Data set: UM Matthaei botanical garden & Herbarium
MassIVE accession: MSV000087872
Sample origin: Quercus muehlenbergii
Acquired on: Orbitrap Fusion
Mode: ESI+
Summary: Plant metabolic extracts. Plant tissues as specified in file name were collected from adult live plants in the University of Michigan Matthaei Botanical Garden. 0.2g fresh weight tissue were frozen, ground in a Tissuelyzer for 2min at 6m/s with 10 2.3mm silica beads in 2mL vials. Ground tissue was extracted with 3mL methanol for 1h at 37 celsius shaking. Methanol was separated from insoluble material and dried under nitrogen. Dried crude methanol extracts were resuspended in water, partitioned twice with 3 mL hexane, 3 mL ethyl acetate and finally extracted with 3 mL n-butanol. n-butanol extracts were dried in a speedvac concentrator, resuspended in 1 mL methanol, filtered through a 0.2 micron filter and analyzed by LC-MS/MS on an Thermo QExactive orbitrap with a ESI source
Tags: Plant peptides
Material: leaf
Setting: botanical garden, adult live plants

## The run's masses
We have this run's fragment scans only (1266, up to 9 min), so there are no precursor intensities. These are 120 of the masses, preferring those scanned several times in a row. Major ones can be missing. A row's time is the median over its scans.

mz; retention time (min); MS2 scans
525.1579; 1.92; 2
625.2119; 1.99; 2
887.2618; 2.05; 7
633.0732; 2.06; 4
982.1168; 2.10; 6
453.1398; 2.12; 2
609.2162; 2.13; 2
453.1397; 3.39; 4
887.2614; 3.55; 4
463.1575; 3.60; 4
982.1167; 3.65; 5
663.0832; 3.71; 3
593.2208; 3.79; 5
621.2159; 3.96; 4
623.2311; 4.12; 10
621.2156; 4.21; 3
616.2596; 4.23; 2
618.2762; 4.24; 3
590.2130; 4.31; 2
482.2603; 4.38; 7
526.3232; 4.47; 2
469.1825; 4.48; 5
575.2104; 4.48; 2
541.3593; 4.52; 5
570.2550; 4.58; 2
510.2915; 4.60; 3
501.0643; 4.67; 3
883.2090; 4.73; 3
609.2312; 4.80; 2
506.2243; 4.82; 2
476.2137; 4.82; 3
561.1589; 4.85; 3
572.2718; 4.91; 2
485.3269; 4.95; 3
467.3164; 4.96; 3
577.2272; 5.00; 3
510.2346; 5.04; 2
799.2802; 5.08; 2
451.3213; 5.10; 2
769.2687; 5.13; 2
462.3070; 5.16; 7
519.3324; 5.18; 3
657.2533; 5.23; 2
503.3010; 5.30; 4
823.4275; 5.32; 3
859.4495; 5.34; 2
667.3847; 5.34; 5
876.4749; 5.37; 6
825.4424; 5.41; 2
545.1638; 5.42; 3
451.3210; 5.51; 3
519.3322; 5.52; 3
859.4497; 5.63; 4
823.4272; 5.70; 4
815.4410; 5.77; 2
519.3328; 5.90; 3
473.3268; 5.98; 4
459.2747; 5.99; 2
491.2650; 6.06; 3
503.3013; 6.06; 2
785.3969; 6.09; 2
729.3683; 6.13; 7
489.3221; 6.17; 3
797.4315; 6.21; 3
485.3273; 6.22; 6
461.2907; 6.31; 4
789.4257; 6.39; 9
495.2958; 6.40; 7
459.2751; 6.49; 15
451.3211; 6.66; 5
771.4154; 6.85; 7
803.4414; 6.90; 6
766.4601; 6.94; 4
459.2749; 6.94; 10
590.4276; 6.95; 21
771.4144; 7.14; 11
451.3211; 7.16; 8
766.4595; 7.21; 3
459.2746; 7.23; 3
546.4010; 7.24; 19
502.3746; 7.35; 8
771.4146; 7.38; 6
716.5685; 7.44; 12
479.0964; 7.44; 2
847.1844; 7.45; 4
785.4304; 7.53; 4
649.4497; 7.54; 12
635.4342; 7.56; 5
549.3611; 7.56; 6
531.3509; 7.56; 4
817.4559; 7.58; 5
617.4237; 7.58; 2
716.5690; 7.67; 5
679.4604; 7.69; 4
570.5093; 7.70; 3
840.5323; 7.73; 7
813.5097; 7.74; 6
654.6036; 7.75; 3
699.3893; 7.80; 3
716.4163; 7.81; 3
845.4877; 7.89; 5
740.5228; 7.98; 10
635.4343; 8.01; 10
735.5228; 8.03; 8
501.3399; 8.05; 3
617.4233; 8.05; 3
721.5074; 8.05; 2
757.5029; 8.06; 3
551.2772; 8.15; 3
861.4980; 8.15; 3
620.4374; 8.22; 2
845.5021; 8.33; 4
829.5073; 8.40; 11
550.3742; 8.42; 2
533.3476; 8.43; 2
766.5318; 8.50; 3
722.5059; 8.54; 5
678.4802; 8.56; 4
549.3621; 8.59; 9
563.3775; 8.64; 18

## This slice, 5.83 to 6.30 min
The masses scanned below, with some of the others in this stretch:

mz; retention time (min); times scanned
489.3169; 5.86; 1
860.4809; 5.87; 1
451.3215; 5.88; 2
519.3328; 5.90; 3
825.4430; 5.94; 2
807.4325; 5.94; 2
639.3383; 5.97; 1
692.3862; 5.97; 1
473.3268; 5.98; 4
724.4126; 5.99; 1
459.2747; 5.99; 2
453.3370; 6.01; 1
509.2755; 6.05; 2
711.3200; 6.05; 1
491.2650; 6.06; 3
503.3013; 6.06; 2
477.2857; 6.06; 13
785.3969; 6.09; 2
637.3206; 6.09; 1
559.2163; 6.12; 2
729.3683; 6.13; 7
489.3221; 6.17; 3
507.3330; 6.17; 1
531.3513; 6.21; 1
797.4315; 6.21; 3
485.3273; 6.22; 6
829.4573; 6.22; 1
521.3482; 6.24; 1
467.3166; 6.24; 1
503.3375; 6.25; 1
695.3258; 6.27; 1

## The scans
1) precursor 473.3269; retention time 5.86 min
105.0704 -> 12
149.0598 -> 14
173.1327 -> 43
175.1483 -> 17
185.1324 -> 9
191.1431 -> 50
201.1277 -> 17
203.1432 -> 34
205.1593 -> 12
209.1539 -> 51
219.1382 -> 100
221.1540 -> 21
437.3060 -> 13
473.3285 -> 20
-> Ion formula C29H45O5+; adduct and structure open.
Annotated peaks:
105.0704: C8H9+
149.0598: C9H9O2+
173.1327: C13H17+
175.1483: C13H19+
185.1324: C14H17+
191.1431: C13H19O+
201.1277: C14H17O+
203.1432: C14H19O+
205.1593: C14H21O+
209.1539: C13H21O2+
219.1382: C14H19O2+
221.1540: C14H21O2+
437.3060: C29H41O3+ (loss of 2 H2O)
473.3285: precursor

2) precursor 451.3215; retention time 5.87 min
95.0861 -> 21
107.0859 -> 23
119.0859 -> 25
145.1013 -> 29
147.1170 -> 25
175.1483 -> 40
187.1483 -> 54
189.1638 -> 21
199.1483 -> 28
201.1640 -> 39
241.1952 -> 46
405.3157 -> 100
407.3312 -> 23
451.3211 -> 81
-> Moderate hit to Dysolenticin B, CC(C)=CC1C=C(C2CCC3(C)C4=CCC5C(C)(C)C(=O)CCC5(C)C4CCC23C)C(=O)O1; C30H42O3 as [M+H]+. The formula is firmer than the structure.
Annotated peaks:
107.0859: C8H11+
119.0859: C9H11+
145.1013: C11H13+
147.1170: C11H15+
175.1483: C13H19+
187.1483: C14H19+
189.1638: C14H21+
199.1483: C15H19+
201.1640: C15H21+
241.1952: C18H25+
405.3157: C29H41O+ (loss of CH2O2)
451.3211: precursor

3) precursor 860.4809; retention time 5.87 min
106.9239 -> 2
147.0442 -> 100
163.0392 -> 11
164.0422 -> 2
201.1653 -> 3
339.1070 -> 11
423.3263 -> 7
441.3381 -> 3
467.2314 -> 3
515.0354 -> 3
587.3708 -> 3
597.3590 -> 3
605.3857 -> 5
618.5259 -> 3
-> Best ion formula, uncertain: C46H70NO14+. Another ion of the same compound would help confirm this.
Annotated peaks:
147.0442: C9H7O2+
163.0392: C9H7O3+
339.1070: C16H19O8+
423.3263: C29H43O2+
605.3857: C38H53O6+

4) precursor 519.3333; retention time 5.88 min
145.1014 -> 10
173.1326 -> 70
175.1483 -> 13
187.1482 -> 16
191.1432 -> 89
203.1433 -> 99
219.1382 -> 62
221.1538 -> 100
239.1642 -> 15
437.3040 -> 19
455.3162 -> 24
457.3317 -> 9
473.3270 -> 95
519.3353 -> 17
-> Tentatively CC1(C)CCC2(C(=O)O)CCC3(C)C(=CCC4C5(C)CC(O)C(O)C(C)(C(=O)O)C5CCC43C)C2C1O or a related isomer (C30H46O7, [M+H]+).
Annotated peaks:
145.1014: C11H13+
173.1326: C13H17+
175.1483: C13H19+
187.1482: C14H19+
191.1432: C13H19O+
203.1433: C14H19O+
219.1382: C14H19O2+
221.1538: C14H21O2+
239.1642: C14H23O3+
437.3040: C29H41O3+
455.3162: C29H43O4+ (loss of CH2O2 + H2O)
457.3317: C29H45O4+ (loss of CH2O3)
473.3270: C29H45O5+ (loss of CH2O2)
519.3353: precursor

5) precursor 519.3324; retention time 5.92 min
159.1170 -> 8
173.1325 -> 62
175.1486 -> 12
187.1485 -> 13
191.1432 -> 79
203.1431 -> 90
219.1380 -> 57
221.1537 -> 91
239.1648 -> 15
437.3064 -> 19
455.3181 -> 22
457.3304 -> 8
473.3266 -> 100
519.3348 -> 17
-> Tentatively CC1(C)CCC2(C(=O)O)CCC3(C)C(=CCC4C5(C)CC(O)C(O)C(C)(C(=O)O)C5CCC43C)C2C1O or a related isomer (C30H46O7, [M+H]+).
Annotated peaks:
159.1170: C12H15+
173.1325: C13H17+
175.1486: C13H19+
187.1485: C14H19+
191.1432: C13H19O+
203.1431: C14H19O+
219.1380: C14H19O2+
221.1537: C14H21O2+
239.1648: C14H23O3+
437.3064: C29H41O3+
455.3181: C29H43O4+ (loss of CH2O2 + H2O)
457.3304: C29H45O4+ (loss of CH2O3)
473.3266: C29H45O5+ (loss of CH2O2)
519.3348: precursor

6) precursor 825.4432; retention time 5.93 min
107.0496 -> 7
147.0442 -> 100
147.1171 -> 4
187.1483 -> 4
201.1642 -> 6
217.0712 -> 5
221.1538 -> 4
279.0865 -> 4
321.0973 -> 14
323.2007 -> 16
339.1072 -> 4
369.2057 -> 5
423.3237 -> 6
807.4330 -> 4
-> Likely formula C46H64O13 ([M+H]+, ion C46H65O13+).
Annotated peaks:
107.0496: C7H7O+
147.0442: C9H7O2+
147.1171: C11H15+
201.1642: C15H21+
217.0712: C9H13O6+
321.0973: C16H17O7+
323.2007: C22H27O2+
369.2057: C23H29O4+
807.4330: C46H63O12+ (loss of H2O)

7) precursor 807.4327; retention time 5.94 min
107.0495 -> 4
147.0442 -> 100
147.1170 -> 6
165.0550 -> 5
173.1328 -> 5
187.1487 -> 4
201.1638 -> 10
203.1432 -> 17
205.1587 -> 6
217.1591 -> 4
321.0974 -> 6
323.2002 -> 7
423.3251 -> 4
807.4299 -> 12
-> Comes out with scan 6, and together they fit one molecule, C46H64O13, as [M+H]+ there and [M+H-H2O]+ here. That would make the ion C46H63O12+.
Annotated peaks:
107.0495: C7H7O+
147.0442: C9H7O2+
147.1170: C11H15+
165.0550: C9H9O3+
173.1328: C13H17+
187.1487: C14H19+
201.1638: C15H21+
203.1432: C14H19O+
205.1587: C14H21O+
217.1591: C15H21O+
321.0974: C16H17O7+
323.2002: C22H27O2+
423.3251: C29H43O2+
807.4299: precursor

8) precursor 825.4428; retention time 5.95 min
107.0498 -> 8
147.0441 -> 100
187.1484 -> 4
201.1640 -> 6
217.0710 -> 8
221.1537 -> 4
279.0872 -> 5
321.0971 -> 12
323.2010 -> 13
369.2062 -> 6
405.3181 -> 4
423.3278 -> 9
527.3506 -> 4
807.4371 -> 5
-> Likely formula C46H64O13 ([M+H]+, ion C46H65O13+).
Annotated peaks:
107.0498: C7H7O+
147.0441: C9H7O2+
187.1484: C14H19+
201.1640: C15H21+
217.0710: C9H13O6+
279.0872: C14H15O6+
321.0971: C16H17O7+
323.2010: C22H27O2+
369.2062: C23H29O4+
423.3278: C29H43O2+

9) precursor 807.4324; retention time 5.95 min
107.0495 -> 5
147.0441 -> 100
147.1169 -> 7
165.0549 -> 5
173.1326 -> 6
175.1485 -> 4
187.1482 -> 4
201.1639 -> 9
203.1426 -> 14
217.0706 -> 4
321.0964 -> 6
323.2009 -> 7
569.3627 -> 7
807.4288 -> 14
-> Comes out with scan 6, and together they fit one molecule, C46H64O13, as [M+H]+ there and [M+H-H2O]+ here. That would make the ion C46H63O12+.
Annotated peaks:
107.0495: C7H7O+
147.0441: C9H7O2+
147.1169: C11H15+
165.0549: C9H9O3+
173.1326: C13H17+
175.1485: C13H19+
187.1482: C14H19+
201.1639: C15H21+
203.1426: C14H19O+
217.0706: C9H13O6+
321.0964: C16H17O7+
323.2009: C22H27O2+
569.3627: C38H49O4+
807.4288: precursor

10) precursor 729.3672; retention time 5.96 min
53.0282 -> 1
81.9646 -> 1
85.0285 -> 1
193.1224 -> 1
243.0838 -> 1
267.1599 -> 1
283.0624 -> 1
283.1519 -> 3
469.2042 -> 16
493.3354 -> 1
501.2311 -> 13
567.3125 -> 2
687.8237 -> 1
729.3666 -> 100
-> By mass alone: 85.0285 C4H5O2+.

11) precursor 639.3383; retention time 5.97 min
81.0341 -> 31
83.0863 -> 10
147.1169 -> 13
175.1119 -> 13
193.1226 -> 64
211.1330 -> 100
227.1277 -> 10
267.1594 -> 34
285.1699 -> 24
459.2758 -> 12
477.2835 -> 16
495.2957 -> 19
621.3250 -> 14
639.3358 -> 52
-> Tentative formulas, best first: C33H51O12+ 0.87. Top candidate: [M+H]+ of C33H50O12. Under C33H51O12+: fragment formulas: 621.3250 C33H49O11+, 495.2957 C27H43O8+, 477.2835 C27H41O7+, 459.2758 C27H39O6+, 285.1699 C15H25O5+, 267.1594 C15H23O4+, 227.1277 C12H19O4+, 211.1330 C12H19O3+, 193.1226 C12H17O2+, 175.1119 C12H15O+, 147.1169 C11H15+, 83.0863 C6H11+, 81.0341 C5H5O+. Neutral losses: C6H12O6 to 459.2758.

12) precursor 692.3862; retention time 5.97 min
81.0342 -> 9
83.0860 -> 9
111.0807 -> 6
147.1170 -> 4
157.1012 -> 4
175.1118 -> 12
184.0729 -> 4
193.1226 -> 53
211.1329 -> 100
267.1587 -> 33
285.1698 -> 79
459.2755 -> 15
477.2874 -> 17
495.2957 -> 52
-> Probably MGDG 24:4;O4, C33H54O14, as [M+NH4]+.
Annotated peaks:
81.0342: C5H5O+
83.0860: C6H11+
111.0807: C7H11O+
157.1012: C12H13+
175.1118: C12H15O+
193.1226: C12H17O2+
211.1329: C12H19O3+
267.1587: C15H23O4+
285.1698: C15H25O5+
495.2957: C27H43O8+

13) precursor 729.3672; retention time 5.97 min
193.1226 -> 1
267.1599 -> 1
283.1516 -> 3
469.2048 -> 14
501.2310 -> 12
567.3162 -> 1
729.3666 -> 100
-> Tentative formulas, best first: C34H58NaO15+ 0.55. Top candidate: [M+Na]+ of C34H58O15. Under C34H58NaO15+: assigned ions: 501.2310 C22H38NaO11+, 469.2048 C21H34NaO10+, 283.1516 C13H24NaO5+, 267.1599 C15H23O4+, 193.1226 C12H17O2+.

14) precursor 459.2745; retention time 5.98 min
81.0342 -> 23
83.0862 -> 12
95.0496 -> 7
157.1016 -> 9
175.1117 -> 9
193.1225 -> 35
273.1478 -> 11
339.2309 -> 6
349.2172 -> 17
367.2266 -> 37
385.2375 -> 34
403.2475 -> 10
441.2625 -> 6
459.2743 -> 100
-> Ion formula C27H39O6+; adduct and structure open.
Annotated peaks:
81.0342: C5H5O+
83.0862: C6H11+
95.0496: C6H7O+
157.1016: C12H13+
175.1117: C12H15O+
193.1225: C12H17O2+
273.1478: C17H21O3+
339.2309: C23H31O2+
349.2172: C24H29O2+
367.2266: C24H31O3+ (loss of C3H8O3)
385.2375: C24H33O4+ (loss of C3H6O2)
403.2475: C24H35O5+ (loss of C3H4O)
441.2625: C27H37O5+ (loss of H2O)
459.2743: precursor

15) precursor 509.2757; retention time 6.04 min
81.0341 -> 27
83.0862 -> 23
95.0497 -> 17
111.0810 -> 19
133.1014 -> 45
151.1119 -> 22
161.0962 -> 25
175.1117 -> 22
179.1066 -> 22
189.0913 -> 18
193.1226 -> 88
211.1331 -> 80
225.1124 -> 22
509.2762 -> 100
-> Best ion formula, uncertain: C27H41O9+.
Annotated peaks:
81.0341: C5H5O+
83.0862: C6H11+
95.0497: C6H7O+
111.0810: C7H11O+
133.1014: C10H13+
151.1119: C10H15O+
161.0962: C11H13O+
175.1117: C12H15O+
179.1066: C11H15O2+
189.0913: C12H13O2+
193.1226: C12H17O2+
211.1331: C12H19O3+
225.1124: C12H17O4+
509.2762: precursor

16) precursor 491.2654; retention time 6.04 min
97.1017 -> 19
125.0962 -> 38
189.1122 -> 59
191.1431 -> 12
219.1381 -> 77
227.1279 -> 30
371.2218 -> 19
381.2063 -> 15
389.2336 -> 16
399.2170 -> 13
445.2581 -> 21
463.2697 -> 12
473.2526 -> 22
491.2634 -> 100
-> Best ion formula, uncertain: C27H39O8+.
Annotated peaks:
97.1017: C7H13+
125.0962: C8H13O+
189.1122: C9H17O4+
191.1431: C13H19O+
219.1381: C14H19O2+
227.1279: C12H19O4+
371.2218: C23H31O4+
381.2063: C24H29O4+
389.2336: C23H33O5+
399.2170: C24H31O5+ (loss of C3H8O3)
445.2581: C26H37O6+ (loss of CH2O2)
463.2697: C26H39O7+ (loss of CO)
473.2526: C27H37O7+ (loss of H2O)
491.2634: precursor

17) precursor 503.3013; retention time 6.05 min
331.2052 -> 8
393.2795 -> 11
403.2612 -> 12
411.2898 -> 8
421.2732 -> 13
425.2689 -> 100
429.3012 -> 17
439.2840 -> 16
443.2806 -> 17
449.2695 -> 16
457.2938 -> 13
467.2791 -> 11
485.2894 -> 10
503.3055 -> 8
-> Best ion formula, uncertain: C29H43O7+.
Annotated peaks:
393.2795: C27H37O2+
411.2898: C27H39O3+ (loss of C2H4O4)
421.2732: C28H37O3+
425.2689: C27H37O4+ (loss of C2H6O3)
429.3012: C27H41O4+ (loss of C2H2O3)
439.2840: C28H39O4+ (loss of CH2O2 + H2O)
443.2806: C27H39O5+ (loss of C2H4O2)
449.2695: C29H37O4+ (loss of 3 H2O)
457.2938: C28H41O5+ (loss of CH2O2)
467.2791: C29H39O5+ (loss of 2 H2O)
485.2894: C29H41O6+ (loss of H2O)
503.3055: precursor

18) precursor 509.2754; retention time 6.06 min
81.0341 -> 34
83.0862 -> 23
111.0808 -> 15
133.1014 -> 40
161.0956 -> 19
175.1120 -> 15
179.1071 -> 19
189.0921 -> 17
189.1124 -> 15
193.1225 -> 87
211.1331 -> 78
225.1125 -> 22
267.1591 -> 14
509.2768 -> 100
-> Best ion formula, uncertain: C27H41O9+.
Annotated peaks:
81.0341: C5H5O+
83.0862: C6H11+
111.0808: C7H11O+
133.1014: C10H13+
161.0956: C11H13O+
175.1120: C12H15O+
179.1071: C11H15O2+
189.0921: C12H13O2+
189.1124: C9H17O4+
193.1225: C12H17O2+
211.1331: C12H19O3+
225.1125: C12H17O4+
267.1591: C15H23O4+
509.2768: precursor

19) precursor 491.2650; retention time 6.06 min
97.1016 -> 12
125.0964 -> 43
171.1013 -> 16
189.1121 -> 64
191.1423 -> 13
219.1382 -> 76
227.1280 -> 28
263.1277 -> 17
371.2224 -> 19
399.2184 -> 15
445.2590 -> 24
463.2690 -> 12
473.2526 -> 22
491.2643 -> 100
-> Best ion formula, uncertain: C27H39O8+.
Annotated peaks:
97.1016: C7H13+
125.0964: C8H13O+
171.1013: C9H15O3+
189.1121: C9H17O4+
191.1423: C13H19O+
219.1382: C14H19O2+
227.1280: C12H19O4+
263.1277: C15H19O4+
371.2224: C23H31O4+
399.2184: C24H31O5+ (loss of C3H8O3)
445.2590: C26H37O6+ (loss of CH2O2)
463.2690: C26H39O7+ (loss of CO)
473.2526: C27H37O7+ (loss of H2O)
491.2643: precursor

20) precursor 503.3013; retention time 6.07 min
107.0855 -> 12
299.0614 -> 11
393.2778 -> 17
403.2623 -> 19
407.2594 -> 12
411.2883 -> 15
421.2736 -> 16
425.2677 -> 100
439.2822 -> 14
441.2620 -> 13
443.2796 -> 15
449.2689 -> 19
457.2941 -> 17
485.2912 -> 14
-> Best ion formula, uncertain: C29H43O7+.
Annotated peaks:
107.0855: C8H11+
393.2778: C27H37O2+
403.2623: C28H35O2+
407.2594: C27H35O3+
411.2883: C27H39O3+ (loss of C2H4O4)
421.2736: C28H37O3+
425.2677: C27H37O4+ (loss of C2H6O3)
441.2620: C27H37O5+ (loss of C2H6O2)
443.2796: C27H39O5+ (loss of C2H4O2)
449.2689: C29H37O4+ (loss of 3 H2O)
457.2941: C28H41O5+ (loss of CH2O2)
485.2912: C29H41O6+ (loss of H2O)

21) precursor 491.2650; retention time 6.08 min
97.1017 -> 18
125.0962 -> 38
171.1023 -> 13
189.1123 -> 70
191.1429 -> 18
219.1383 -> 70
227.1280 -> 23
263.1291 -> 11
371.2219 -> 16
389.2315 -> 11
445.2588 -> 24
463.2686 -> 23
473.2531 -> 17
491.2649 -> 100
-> Best ion formula, uncertain: C27H39O8+.
Annotated peaks:
97.1017: C7H13+
125.0962: C8H13O+
171.1023: C9H15O3+
189.1123: C9H17O4+
191.1429: C13H19O+
219.1383: C14H19O2+
227.1280: C12H19O4+
263.1291: C15H19O4+
371.2219: C23H31O4+
389.2315: C23H33O5+
445.2588: C26H37O6+ (loss of CH2O2)
463.2686: C26H39O7+ (loss of CO)
473.2531: C27H37O7+ (loss of H2O)
491.2649: precursor

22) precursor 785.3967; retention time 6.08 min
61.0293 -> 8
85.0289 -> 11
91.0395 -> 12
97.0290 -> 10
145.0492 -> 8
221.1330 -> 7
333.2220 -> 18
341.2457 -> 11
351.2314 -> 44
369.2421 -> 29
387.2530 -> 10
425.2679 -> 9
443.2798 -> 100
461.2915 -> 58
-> Best ion formula, uncertain: C39H61O16+.
Annotated peaks:
61.0293: C2H5O2+
85.0289: C4H5O2+
91.0395: C3H7O3+
97.0290: C5H5O2+
145.0492: C6H9O4+
221.1330: C17H17+
333.2220: C24H29O+
351.2314: C24H31O2+
369.2421: C24H33O3+
387.2530: C24H35O4+
425.2679: C27H37O4+
443.2798: C27H39O5+
461.2915: C27H41O6+

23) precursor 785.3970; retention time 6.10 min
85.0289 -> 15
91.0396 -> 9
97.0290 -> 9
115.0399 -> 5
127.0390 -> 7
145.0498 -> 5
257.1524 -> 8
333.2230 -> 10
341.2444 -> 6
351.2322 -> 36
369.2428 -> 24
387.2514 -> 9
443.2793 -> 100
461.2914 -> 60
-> Best ion formula, uncertain: C39H61O16+.
Annotated peaks:
85.0289: C4H5O2+
91.0396: C3H7O3+
97.0290: C5H5O2+
115.0399: C5H7O3+
127.0390: C6H7O3+
145.0498: C6H9O4+
333.2230: C24H29O+
351.2322: C24H31O2+
369.2428: C24H33O3+
443.2793: C27H39O5+
461.2914: C27H41O6+

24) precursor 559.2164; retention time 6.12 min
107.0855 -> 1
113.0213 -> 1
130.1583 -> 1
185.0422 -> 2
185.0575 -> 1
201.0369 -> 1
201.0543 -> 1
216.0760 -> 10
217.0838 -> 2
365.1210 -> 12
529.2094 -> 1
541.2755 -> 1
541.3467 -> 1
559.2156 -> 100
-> Likely formula C27H36O11 ([M+Na]+, ion C27H36NaO11+).
Chance of each structure for C27H36O11 [M+Na]+:
C=CCc1cc(OC)c(OC(C)C(O)c2ccc(OC3OC(CO)C(O)C(O)C3O)c(OC)c2)c(OC)c1 (in silico) 13%
C=CCc1cc(OC)c(OC(C)C(OC2OC(CO)C(O)C(O)C2O)c2ccc(O)c(OC)c2)c(OC)c1 (in silico) 3%
not listed 84%
Annotated peaks:
107.0855: C8H11+
113.0213: C3H6NaO3+
185.0422: C6H10NaO5+
185.0575: C10H10NaO2+
201.0369: C6H10NaO6+
201.0543: C12H9O3+
216.0760: C11H13NaO3+•
217.0838: C11H14NaO3+
365.1210: C16H22NaO8+
559.2156: precursor

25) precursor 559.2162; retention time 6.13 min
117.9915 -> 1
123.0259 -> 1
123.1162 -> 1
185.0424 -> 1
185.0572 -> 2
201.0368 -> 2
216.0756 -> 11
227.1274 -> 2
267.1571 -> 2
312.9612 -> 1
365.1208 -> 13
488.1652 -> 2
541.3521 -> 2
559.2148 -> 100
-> Best ion formula, uncertain: C27H36NaO11+.
Chance of each structure for C27H36O11 [M+Na]+:
C=CCc1cc(OC)c(OC(C)C(O)c2ccc(OC3OC(CO)C(O)C(O)C3O)c(OC)c2)c(OC)c1 (in silico) 7%
C=CCc1cc(OC)c(OC(CO)Cc2ccc(OC3OC(CO)C(O)C(O)C3O)c(OC)c2)c(OC)c1 (in silico) 3%
not listed 90%
Annotated peaks:
123.1162: C9H15+
185.0424: C6H10NaO5+
185.0572: C10H10NaO2+
201.0368: C6H10NaO6+
216.0756: C11H13NaO3+•
227.1274: C12H19O4+
267.1571: C13H24NaO4+
365.1208: C16H22NaO8+
488.1652: C23H29NaO10+•
559.2148: precursor

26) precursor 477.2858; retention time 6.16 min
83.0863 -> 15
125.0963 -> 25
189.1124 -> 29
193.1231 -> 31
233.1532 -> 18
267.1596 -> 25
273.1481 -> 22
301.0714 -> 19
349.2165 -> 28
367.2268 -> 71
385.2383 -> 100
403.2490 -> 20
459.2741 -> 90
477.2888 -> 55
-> Tentative formulas, best first: C27H41O7+ 0.73; C28H37N4O3+ 0.25. Under C27H41O7+: fragments: 459.2741 C27H39O6+, 403.2490 C24H35O5+, 385.2383 C24H33O4+, 367.2268 C24H31O3+, 349.2165 C24H29O2+, 273.1481 C17H21O3+, 267.1596 C15H23O4+, 233.1532 C15H21O2+, 193.1231 C12H17O2+, 189.1124 C9H17O4+, 125.0963 C8H13O+, 83.0863 C6H11+.

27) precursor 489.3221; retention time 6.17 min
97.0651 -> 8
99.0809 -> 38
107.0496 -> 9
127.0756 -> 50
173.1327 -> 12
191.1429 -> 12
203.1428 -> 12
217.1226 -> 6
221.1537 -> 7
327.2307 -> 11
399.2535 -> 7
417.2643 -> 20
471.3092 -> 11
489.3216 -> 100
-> Formula only (level 4): ion C29H45O6+; adduct uncertain.
Annotated peaks:
97.0651: C6H9O+
99.0809: C6H11O+
107.0496: C7H7O+
127.0756: C7H11O2+
173.1327: C13H17+
191.1429: C13H19O+
203.1428: C14H19O+
217.1226: C14H17O2+
221.1537: C14H21O2+
327.2307: C22H31O2+
399.2535: C25H35O4+ (loss of C4H10O2)
417.2643: C25H37O5+ (loss of C4H8O)
471.3092: C29H43O5+ (loss of H2O)
489.3216: precursor

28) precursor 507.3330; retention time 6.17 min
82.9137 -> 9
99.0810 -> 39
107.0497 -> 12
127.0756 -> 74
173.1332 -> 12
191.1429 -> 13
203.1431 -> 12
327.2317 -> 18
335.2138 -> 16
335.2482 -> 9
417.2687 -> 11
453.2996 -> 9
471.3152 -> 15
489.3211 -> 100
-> Tentative formulas, best first: C30H43N4O3+ 0.45. By mass alone: 173.1332 C13H17+, 127.0756 C7H11O2+, 107.0497 C7H7O+, 99.0810 C6H11O+.

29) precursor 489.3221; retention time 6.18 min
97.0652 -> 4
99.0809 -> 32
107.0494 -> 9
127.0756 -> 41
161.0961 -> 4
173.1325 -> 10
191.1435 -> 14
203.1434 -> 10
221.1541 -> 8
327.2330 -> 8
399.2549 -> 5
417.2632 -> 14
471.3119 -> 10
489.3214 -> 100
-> Tentative formulas, best first: C29H45O6+ 0.84; C30H41N4O2+ 0.09. Under C29H45O6+: peaks explained: 471.3119 C29H43O5+, 417.2632 C25H37O5+, 399.2549 C25H35O4+, 327.2330 C22H31O2+, 221.1541 C14H21O2+, 203.1434 C14H19O+, 191.1435 C13H19O+, 173.1325 C13H17+, 161.0961 C11H13O+, 127.0756 C7H11O2+, 107.0494 C7H7O+, 99.0809 C6H11O+, 97.0652 C6H9O+. Neutral losses: H2O to 471.3119.

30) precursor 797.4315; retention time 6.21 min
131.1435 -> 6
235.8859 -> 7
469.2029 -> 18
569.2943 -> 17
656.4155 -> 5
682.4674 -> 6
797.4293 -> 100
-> Best ion formula, uncertain: C41H65O15+. A better scan would help confirm this.

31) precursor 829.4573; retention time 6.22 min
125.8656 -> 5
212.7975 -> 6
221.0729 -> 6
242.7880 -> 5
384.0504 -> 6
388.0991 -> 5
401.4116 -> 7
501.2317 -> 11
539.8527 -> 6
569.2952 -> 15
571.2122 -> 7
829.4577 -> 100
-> Ion formula C42H69O16+; adduct and structure open. A better scan would help confirm this.

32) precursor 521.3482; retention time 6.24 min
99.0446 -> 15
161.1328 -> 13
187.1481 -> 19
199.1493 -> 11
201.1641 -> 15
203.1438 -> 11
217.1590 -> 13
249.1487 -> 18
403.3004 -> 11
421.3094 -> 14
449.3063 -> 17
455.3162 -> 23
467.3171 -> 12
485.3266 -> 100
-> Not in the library, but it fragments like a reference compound (CC1(C)CCC2(C(=O)OC3OC(CO)C(O)C(O)C3O)CCC3(C)C(=CCC4C5(C)CC(O)C(O)C(CO)(CO)C5CCC43C)C2C1O) offset by -162.0528 = -C6H10O5. Ion C30H49O7+, neutral C30H48O7. Likely change: a hexose removed. Treat the relationship as a lead only.
Annotated peaks:
161.1328: C12H17+
187.1481: C14H19+
199.1493: C15H19+
201.1641: C15H21+
203.1438: C14H19O+
217.1590: C15H21O+
249.1487: C15H21O3+
403.3004: C29H39O+
421.3094: C29H41O2+
449.3063: C30H41O3+
455.3162: C29H43O4+
467.3171: C30H43O4+ (loss of 3 H2O)
485.3266: C30H45O5+ (loss of 2 H2O)

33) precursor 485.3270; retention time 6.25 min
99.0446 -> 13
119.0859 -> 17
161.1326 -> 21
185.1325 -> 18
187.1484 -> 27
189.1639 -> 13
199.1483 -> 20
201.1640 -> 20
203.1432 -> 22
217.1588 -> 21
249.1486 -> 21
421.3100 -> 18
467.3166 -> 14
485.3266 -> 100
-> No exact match. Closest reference: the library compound, C=C(C)C1CCC2(C(=O)O)CCC3(C)C(CCC4C5(C)CCC(=O)C(C)(C)C5C(O)CC43C)C12 ([M+H]+ 471.3469), shifted by +13.9793 (+O -H2). Formula C30H44O5, [M+H]+. Probably CH2 oxidized to a carbonyl; the site is not known. The formula is firmer than the structure.
Annotated peaks:
119.0859: C9H11+
161.1326: C12H17+
185.1325: C14H17+
187.1484: C14H19+
189.1639: C14H21+
199.1483: C15H19+
201.1640: C15H21+
203.1432: C14H19O+
217.1588: C15H21O+
421.3100: C29H41O2+ (loss of CH2O2 + H2O)
467.3166: C30H43O4+ (loss of H2O)
485.3266: precursor

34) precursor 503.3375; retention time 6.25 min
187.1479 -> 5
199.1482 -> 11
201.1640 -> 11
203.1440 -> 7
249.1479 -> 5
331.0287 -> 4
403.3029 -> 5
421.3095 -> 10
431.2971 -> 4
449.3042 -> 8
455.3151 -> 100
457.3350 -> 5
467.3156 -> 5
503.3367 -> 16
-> Best ion formula, uncertain: C30H47O6+.
Annotated peaks:
187.1479: C14H19+
199.1482: C15H19+
201.1640: C15H21+
203.1440: C14H19O+
249.1479: C15H21O3+
421.3095: C29H41O2+
449.3042: C30H41O3+ (loss of 3 H2O)
455.3151: C29H43O4+ (loss of CH4O2)
467.3156: C30H43O4+ (loss of 2 H2O)
503.3367: precursor

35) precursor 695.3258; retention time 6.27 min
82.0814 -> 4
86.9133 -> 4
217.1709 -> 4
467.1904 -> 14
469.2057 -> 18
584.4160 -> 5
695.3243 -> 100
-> Likely formula C33H52O14 ([M+Na]+, ion C33H52NaO14+). Another ion of the same compound would help confirm this.

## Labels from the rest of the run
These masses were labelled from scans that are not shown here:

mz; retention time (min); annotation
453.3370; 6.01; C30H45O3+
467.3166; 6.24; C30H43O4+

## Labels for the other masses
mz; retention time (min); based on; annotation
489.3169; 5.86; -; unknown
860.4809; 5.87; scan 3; tentatively C46H70NO14+
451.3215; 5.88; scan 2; tentatively Dysolenticin B or an isomer, C30H42O3 [M+H]+
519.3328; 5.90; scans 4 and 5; tentatively CC1(C)CCC2(C(=O)O)CCC3(C)C(=CCC4C5(C)CC(O)C(O)C(C)(C(=O)O)C5CCC43C)C2C1O or an isomer, C30H46O7 [M+H]+
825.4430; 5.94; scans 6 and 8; probably C46H64O13 [M+H]+
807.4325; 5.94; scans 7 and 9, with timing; probably [M+H-H2O]+ of the molecule that gives 825.4430 (C46H64O13)
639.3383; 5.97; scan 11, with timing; probably [M+H-2H2O]+ of the molecule that gives 692.3862 (likely MGDG 24:4;O4)
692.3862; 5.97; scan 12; likely MGDG 24:4;O4, C33H54O14 [M+NH4]+
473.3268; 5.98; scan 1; C29H45O5+
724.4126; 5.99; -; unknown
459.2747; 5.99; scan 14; C27H39O6+
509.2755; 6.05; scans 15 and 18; tentatively C27H41O9+
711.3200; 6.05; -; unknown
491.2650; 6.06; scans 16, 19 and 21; tentatively C27H39O8+
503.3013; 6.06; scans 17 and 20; tentatively C29H43O7+
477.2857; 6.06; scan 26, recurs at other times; unknown (perhaps background, or a peak's tail)
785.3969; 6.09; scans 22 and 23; tentatively C39H61O16+
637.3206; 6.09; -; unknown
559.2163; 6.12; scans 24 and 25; probably C27H36O11 [M+Na]+
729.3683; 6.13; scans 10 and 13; unknown
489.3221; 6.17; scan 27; C29H45O6+
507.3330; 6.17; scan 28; unknown
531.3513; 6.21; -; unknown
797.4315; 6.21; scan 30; tentatively C41H65O15+
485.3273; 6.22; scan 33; probably C30H44O5 [M+H]+
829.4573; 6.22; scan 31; probably C42H69O16+
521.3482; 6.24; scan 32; C30H49O7+
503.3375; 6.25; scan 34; tentatively C30H47O6+
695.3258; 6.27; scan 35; probably C33H52O14 [M+Na]+

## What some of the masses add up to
- At 5.94 min, 2 masses probably come from one molecule, C46H64O13: 825.4430 [M+H]+ and 807.4325 [M+H-H2O]+.
- At 5.97 min, 2 masses probably come from one molecule, likely MGDG 24:4;O4 (C33H54O14): 692.3862 [M+NH4]+ and 639.3383 [M+H-2H2O]+.